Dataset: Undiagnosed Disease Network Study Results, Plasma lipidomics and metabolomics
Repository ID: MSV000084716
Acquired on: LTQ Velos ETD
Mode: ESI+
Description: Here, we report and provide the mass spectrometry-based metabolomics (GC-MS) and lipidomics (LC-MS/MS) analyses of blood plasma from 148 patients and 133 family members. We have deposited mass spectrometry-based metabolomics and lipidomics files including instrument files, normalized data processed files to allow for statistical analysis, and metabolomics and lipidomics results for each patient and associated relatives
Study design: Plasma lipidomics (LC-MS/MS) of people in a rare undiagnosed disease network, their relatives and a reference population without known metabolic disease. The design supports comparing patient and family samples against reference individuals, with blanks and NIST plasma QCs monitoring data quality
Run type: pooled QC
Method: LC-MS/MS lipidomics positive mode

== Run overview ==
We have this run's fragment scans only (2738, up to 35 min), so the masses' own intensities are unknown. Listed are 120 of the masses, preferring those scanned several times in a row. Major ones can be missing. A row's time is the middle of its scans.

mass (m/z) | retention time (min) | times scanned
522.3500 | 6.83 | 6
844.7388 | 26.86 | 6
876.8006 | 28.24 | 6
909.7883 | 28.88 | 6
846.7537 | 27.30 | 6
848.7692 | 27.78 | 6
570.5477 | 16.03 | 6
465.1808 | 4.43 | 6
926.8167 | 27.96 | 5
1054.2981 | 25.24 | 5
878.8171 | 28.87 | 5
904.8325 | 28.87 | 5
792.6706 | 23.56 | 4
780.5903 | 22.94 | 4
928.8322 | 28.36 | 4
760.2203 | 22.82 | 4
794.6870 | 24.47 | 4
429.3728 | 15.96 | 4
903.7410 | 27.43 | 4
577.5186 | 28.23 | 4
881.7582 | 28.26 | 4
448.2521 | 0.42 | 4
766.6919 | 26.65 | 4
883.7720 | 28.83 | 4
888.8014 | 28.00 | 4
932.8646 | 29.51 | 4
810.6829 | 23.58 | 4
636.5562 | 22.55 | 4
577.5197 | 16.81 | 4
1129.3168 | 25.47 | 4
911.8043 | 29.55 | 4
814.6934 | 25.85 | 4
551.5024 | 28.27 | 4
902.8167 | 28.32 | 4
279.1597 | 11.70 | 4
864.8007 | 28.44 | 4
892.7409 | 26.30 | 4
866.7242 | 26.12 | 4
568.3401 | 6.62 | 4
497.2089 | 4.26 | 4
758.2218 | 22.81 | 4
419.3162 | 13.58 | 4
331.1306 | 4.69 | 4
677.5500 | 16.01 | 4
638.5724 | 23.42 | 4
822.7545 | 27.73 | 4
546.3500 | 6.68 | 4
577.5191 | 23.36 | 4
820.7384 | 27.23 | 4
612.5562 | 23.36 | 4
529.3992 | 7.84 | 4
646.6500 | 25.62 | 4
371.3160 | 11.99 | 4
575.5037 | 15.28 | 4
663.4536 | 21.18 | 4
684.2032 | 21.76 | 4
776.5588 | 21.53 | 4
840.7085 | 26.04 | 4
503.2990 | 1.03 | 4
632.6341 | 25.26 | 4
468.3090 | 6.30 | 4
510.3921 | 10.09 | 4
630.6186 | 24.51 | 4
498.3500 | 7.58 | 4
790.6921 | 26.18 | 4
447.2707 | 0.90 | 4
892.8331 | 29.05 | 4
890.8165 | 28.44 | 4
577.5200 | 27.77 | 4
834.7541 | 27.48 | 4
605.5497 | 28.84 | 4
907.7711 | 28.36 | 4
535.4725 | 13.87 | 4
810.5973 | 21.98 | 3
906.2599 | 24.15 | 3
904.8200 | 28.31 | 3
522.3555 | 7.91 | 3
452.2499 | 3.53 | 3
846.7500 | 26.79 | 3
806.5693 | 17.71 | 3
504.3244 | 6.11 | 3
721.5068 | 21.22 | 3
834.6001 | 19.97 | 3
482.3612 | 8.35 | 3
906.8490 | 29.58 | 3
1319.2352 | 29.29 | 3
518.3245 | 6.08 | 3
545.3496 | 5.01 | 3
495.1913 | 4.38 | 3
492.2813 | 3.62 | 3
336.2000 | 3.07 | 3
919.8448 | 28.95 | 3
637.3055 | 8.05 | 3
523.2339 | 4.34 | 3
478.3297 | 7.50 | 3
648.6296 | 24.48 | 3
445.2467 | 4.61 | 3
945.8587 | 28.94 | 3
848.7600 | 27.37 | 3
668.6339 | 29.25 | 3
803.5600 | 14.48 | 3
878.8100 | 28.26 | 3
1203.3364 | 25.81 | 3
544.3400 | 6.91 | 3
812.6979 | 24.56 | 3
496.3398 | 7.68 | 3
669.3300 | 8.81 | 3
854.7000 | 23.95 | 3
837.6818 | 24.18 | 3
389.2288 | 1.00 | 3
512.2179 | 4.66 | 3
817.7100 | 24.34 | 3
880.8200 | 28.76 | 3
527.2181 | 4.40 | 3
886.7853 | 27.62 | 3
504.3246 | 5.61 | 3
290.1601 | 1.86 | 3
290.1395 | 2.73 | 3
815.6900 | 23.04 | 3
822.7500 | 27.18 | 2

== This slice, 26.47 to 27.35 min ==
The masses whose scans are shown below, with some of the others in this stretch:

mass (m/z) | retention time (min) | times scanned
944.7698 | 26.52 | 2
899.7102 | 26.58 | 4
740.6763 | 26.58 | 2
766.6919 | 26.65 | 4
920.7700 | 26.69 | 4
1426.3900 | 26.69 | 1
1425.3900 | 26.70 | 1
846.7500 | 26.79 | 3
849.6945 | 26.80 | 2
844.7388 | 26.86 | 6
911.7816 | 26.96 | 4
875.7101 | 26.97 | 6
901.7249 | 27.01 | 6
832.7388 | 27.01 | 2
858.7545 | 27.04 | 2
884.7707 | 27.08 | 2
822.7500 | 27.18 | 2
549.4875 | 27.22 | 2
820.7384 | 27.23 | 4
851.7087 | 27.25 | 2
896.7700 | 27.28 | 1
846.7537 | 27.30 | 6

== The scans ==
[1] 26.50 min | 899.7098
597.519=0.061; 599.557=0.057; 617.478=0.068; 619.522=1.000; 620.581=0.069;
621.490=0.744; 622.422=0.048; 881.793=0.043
Tentative composition C57H96NaO6+.
Fragment ions: 599.557: C44H71+; 621.490: C41H65O4+

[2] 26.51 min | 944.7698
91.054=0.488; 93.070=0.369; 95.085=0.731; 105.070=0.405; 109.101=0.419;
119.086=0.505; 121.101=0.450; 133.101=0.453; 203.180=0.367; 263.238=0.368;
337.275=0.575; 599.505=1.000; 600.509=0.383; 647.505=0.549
triacylglycerol; TG 58:10; C61H98O6; [M+NH4]+.
Fragment ions: 91.054: C7H7+; 93.070: C7H9+; 95.085: C7H11+; 105.070: C8H9+; 109.101: C8H13+; 119.086: C9H11+; 121.101: C9H13+; 133.101: C10H13+; 203.180: C15H23+; 263.238: C18H31O+; 337.275: C21H37O3+; 599.505: C39H67O4+; 647.505: C43H67O4+

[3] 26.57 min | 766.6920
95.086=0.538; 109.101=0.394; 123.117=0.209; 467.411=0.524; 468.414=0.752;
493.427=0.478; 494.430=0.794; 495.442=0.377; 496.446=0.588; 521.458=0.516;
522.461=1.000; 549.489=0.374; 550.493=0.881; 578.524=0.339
triacylglycerol; TG 44:1; C47H88O6; [M+NH4]+.
Fragment ions: 95.086: C7H11+; 109.101: C8H13+; 123.117: C9H15+; 467.411: C29H55O4+; 493.427: C31H57O4+; 495.442: C31H59O4+; 521.458: C33H61O4+; 549.489: C35H65O4+

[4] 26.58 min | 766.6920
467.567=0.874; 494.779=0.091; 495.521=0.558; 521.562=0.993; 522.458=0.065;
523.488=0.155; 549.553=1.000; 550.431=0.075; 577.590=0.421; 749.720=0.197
Tentative composition C47H92NO6+.

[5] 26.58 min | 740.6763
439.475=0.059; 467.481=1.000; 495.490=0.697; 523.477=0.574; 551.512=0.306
Tentative composition C45H90NO6+.

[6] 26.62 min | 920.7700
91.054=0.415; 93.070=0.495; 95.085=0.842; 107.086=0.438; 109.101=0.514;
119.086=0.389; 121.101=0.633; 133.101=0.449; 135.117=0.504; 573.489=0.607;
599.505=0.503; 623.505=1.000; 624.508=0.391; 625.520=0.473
Lipid: TG 56:8 (C59H98O6, [M+NH4]+). Sum composition; the individual chains are not resolved.
Fragment ions: 91.054: C7H7+; 93.070: C7H9+; 95.085: C7H11+; 107.086: C8H11+; 109.101: C8H13+; 119.086: C9H11+; 121.101: C9H13+; 133.101: C10H13+; 135.117: C10H15+; 573.489: C37H65O4+; 599.505: C39H67O4+; 623.505: C41H67O4+; 625.520: C41H69O4+

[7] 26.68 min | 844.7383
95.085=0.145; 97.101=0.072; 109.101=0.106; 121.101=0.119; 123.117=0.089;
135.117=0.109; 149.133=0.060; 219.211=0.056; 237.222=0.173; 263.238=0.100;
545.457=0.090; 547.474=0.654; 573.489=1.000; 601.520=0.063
triacylglycerol; TG 50:4; C53H94O6; [M+NH4]+. Only the total of carbons and double bonds is known.
Fragment ions: 95.085: C7H11+; 97.101: C7H13+; 109.101: C8H13+; 121.101: C9H13+; 123.117: C9H15+; 135.117: C10H15+; 149.133: C11H17+; 219.211: C16H27+; 237.222: C16H29O+; 263.238: C18H31O+; 545.457: C35H61O4+; 547.474: C35H63O4+; 573.489: C37H65O4+; 601.520: C39H69O4+

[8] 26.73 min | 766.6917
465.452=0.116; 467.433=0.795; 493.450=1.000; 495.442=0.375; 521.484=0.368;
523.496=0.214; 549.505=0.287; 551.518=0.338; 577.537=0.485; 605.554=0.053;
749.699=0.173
Tentative composition C47H92NO6+. Estimated probability 0.88. Likely class: Glycerolipids. This scan alone may not settle the call.
Fragment ions: 495.442: C31H59O4+

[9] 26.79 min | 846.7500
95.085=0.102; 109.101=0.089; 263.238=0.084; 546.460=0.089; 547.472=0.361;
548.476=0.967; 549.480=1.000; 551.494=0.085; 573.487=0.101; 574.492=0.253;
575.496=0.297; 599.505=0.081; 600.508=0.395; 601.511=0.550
Ion formula C53H98NO6+; adduct and structure open. The selected precursor is its M+2 isotope peak.

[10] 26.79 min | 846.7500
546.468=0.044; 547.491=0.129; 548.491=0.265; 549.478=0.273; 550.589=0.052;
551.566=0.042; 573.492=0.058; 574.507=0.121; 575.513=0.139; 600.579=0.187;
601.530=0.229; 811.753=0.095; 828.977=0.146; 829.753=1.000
Tentative composition C53H98NO6+. The selected precursor is its M+2 isotope peak.

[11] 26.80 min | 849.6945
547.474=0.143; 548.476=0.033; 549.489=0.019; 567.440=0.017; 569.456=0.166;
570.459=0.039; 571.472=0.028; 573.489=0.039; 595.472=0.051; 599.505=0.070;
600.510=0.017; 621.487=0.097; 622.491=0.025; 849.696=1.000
Elutes with scan 7, and together they fit one molecule, C53H94O6, as [M+NH4]+ there and [M+Na]+ here. So this ion is probably C53H94NaO6+.
Fragment ions: 547.474: C35H63O4+; 573.489: C37H65O4+; 599.505: C39H67O4+; 621.487: C39H66NaO4+; 849.696: precursor

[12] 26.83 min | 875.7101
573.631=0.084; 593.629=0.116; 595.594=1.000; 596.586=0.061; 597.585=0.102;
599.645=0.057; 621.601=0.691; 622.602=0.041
Ion formula C55H96NaO6+; adduct and structure open. This scan alone may not settle the call.

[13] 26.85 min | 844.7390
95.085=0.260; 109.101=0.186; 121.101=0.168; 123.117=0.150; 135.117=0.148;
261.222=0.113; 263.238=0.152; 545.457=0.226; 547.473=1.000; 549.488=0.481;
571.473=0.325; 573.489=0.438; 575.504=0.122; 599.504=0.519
Level 3: TG 50:4 | C53H94O6 | [M+NH4]+.
Fragment ions: 95.085: C7H11+; 109.101: C8H13+; 121.101: C9H13+; 123.117: C9H15+; 135.117: C10H15+; 261.222: C18H29O+; 263.238: C18H31O+; 545.457: C35H61O4+; 547.473: C35H63O4+; 549.488: C35H65O4+; 571.473: C37H63O4+; 573.489: C37H65O4+; 575.504: C37H67O4+; 599.504: C39H67O4+

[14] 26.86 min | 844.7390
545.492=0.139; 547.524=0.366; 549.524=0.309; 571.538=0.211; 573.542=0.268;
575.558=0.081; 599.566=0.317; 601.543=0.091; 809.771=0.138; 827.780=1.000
Ion formula C53H98NO6+; adduct and structure open. This scan alone may not settle the call.

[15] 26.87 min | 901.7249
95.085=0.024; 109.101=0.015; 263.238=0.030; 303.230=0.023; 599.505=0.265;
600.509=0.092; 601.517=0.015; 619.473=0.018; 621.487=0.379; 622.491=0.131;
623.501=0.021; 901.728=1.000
Tentative composition C57H98NaO6+.
Fragment ions: 95.085: C7H11+; 109.101: C8H13+; 263.238: C18H31O+; 303.230: C18H32NaO2+; 599.505: C39H67O4+; 623.501: C39H68NaO4+; 901.728: precursor

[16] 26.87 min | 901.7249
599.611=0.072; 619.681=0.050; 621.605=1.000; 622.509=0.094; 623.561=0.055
Ion formula C57H98NaO6+; adduct and structure open. This scan alone may not settle the call.

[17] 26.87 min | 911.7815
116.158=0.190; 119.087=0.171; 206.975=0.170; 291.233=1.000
Tentative composition C57H103N2O6+. Another ion of the same compound would help confirm this. Estimated probability 0.85.
Fragment ions: 291.233: C19H31O2+

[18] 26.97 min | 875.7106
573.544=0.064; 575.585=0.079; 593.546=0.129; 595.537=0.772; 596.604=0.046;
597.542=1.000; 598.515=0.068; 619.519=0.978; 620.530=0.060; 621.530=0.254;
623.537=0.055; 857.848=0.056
Ion formula C55H96NaO6+; adduct and structure open. This scan alone may not settle the call.

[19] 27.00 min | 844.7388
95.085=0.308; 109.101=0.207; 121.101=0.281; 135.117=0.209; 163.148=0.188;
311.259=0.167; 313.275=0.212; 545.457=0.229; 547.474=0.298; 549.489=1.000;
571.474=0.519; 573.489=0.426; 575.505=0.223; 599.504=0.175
Lipid: TG 50:4 (C53H94O6, [M+NH4]+). Only the total of carbons and double bonds is known.
Fragment ions: 95.085: C7H11+; 109.101: C8H13+; 121.101: C9H13+; 135.117: C10H15+; 163.148: C12H19+; 311.259: C19H35O3+; 313.275: C19H37O3+; 545.457: C35H61O4+; 547.474: C35H63O4+; 549.489: C35H65O4+; 571.474: C37H63O4+; 573.489: C37H65O4+; 575.505: C37H67O4+; 599.504: C39H67O4+

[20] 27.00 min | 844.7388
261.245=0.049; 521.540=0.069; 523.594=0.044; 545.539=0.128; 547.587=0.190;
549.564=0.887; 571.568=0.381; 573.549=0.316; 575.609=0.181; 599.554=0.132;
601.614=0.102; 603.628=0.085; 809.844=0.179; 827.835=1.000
Tentative composition C53H98NO6+.

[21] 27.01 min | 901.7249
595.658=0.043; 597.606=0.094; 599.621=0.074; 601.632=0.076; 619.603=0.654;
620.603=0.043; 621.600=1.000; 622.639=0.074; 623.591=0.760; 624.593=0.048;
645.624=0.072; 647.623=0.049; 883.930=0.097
Ion C57H98NaO6+, likely [M+Na]+ of C57H98O6; structure open. Estimated probability 0.92. Likely class: Glycerolipids. This scan alone may not settle the call.
Fragment ions: 621.600: C44H77O+

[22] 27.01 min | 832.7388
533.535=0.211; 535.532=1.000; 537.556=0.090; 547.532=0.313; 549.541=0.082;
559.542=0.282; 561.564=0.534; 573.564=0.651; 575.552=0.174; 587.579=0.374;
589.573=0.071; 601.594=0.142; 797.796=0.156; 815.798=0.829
Tentative composition C52H98NO6+. This scan alone may not settle the call. Estimated probability 0.74.
Fragment ions: 561.564: C38H73O2+; 587.579: C40H75O2+; 601.594: C41H77O2+

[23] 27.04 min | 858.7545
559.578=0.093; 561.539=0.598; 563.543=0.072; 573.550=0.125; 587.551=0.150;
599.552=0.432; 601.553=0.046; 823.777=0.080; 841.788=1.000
Tentative composition C54H100NO6+. This scan alone may not settle the call. Much of the strong signal is not assigned to this ion.

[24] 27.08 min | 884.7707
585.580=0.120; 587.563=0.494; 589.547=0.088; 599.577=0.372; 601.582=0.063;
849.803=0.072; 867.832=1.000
Tentative composition C56H102NO6+. Much of the strong signal is not assigned to this ion.

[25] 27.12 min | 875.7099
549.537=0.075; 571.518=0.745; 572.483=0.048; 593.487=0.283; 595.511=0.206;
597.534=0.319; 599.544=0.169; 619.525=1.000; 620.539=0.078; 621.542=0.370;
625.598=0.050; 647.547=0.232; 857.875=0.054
Ion formula C55H96NaO6+; adduct and structure open. This scan alone may not settle the call.

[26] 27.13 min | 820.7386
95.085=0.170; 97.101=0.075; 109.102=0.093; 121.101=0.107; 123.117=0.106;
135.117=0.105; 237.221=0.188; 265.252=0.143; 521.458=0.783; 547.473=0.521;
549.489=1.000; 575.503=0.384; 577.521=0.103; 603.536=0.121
[M+NH4]+ of TG 48:2, C51H94O6 (rule-based lipid annotation).
Fragment ions: 95.085: C7H11+; 97.101: C7H13+; 109.102: C8H13+; 121.101: C9H13+; 123.117: C9H15+; 135.117: C10H15+; 237.221: C16H29O+; 265.252: C18H33O+; 521.458: C33H61O4+; 547.473: C35H63O4+; 549.489: C35H65O4+; 575.503: C37H67O4+; 577.521: C37H69O4+; 603.536: C39H71O4+

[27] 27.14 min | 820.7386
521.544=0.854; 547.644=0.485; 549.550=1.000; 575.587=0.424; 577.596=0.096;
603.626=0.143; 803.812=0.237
Tentative composition C51H98NO6+. This scan alone may not settle the call.

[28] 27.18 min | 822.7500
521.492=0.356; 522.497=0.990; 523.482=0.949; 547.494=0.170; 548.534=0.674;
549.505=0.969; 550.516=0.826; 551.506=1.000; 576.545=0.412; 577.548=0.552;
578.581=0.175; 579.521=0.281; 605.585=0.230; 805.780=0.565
Tentative composition C51H98NO6+. The selected precursor is its M+2 isotope peak.

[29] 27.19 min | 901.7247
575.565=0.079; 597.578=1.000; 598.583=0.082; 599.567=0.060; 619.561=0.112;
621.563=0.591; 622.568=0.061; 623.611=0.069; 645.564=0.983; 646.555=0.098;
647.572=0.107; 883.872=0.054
Ion formula C57H98NaO6+; adduct and structure open. Estimated probability 0.96. Likely class: Glycerolipids. This scan alone may not settle the call.
Fragment ions: 619.561: C38H76NaO4+; 621.563: C43H73O2+; 645.564: C45H73O2+; 647.572: C43H76NaO2+

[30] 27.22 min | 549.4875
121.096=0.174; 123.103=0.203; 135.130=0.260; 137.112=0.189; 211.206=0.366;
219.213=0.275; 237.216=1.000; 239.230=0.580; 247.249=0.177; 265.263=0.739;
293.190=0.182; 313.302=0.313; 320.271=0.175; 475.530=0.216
Tentative composition C35H65O4+.

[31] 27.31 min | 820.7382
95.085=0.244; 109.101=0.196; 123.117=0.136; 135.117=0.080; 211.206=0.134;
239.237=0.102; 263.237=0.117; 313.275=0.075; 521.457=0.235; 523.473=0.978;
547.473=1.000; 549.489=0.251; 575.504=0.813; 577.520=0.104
[M+NH4]+ of TG 48:2, C51H94O6 (rule-based lipid annotation).
Fragment ions: 95.085: C7H11+; 109.101: C8H13+; 123.117: C9H15+; 135.117: C10H15+; 211.206: C14H27O+; 239.237: C16H31O+; 263.237: C18H31O+; 313.275: C19H37O3+; 521.457: C33H61O4+; 523.473: C33H63O4+; 547.473: C35H63O4+; 549.489: C35H65O4+; 575.504: C37H67O4+; 577.520: C37H69O4+

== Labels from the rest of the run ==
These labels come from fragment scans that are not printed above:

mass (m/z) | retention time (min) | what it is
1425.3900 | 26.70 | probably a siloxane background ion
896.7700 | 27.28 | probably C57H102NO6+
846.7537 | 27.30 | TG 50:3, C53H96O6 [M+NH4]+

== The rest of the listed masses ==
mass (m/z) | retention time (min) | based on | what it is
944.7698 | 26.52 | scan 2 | TG 58:10, C61H98O6 [M+NH4]+
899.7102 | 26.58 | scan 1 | tentatively C57H96NaO6+
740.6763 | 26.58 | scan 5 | tentatively C45H90NO6+
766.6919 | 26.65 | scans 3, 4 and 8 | TG 44:1, C47H88O6 [M+NH4]+
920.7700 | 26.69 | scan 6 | TG 56:8, C59H98O6 [M+NH4]+
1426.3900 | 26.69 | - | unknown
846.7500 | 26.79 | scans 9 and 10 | perhaps an isotope peak of C53H98NO6+
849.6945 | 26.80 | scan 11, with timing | probably [M+Na]+ of the molecule that gives 844.7388 (TG 50:4)
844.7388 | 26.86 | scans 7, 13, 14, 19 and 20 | TG 50:4, C53H94O6 [M+NH4]+
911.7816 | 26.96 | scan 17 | tentatively C57H103N2O6+
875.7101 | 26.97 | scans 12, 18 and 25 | probably C55H96NaO6+
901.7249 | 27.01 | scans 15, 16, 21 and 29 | probably C57H98O6 [M+Na]+
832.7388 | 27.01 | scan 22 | tentatively C52H98NO6+
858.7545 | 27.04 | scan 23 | tentatively C54H100NO6+ (the spectrum may be mixed)
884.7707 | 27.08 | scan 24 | tentatively C56H102NO6+ (the spectrum may be mixed)
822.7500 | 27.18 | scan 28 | perhaps an isotope peak of C51H98NO6+
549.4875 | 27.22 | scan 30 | tentatively C35H65O4+
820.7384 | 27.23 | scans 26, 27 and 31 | TG 48:2, C51H94O6 [M+NH4]+
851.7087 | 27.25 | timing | probably [M+Na]+ of the molecule that gives 846.7537 (TG 50:3)

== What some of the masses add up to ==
- At 26.86 min, 2 masses probably come from one molecule, TG 50:4 (C53H94O6): 844.7388 [M+NH4]+ and 849.6945 [M+Na]+.
- At 27.30 min, 2 masses probably come from one molecule, TG 50:3 (C53H96O6): 846.7537 [M+NH4]+ and 851.7087 [M+Na]+.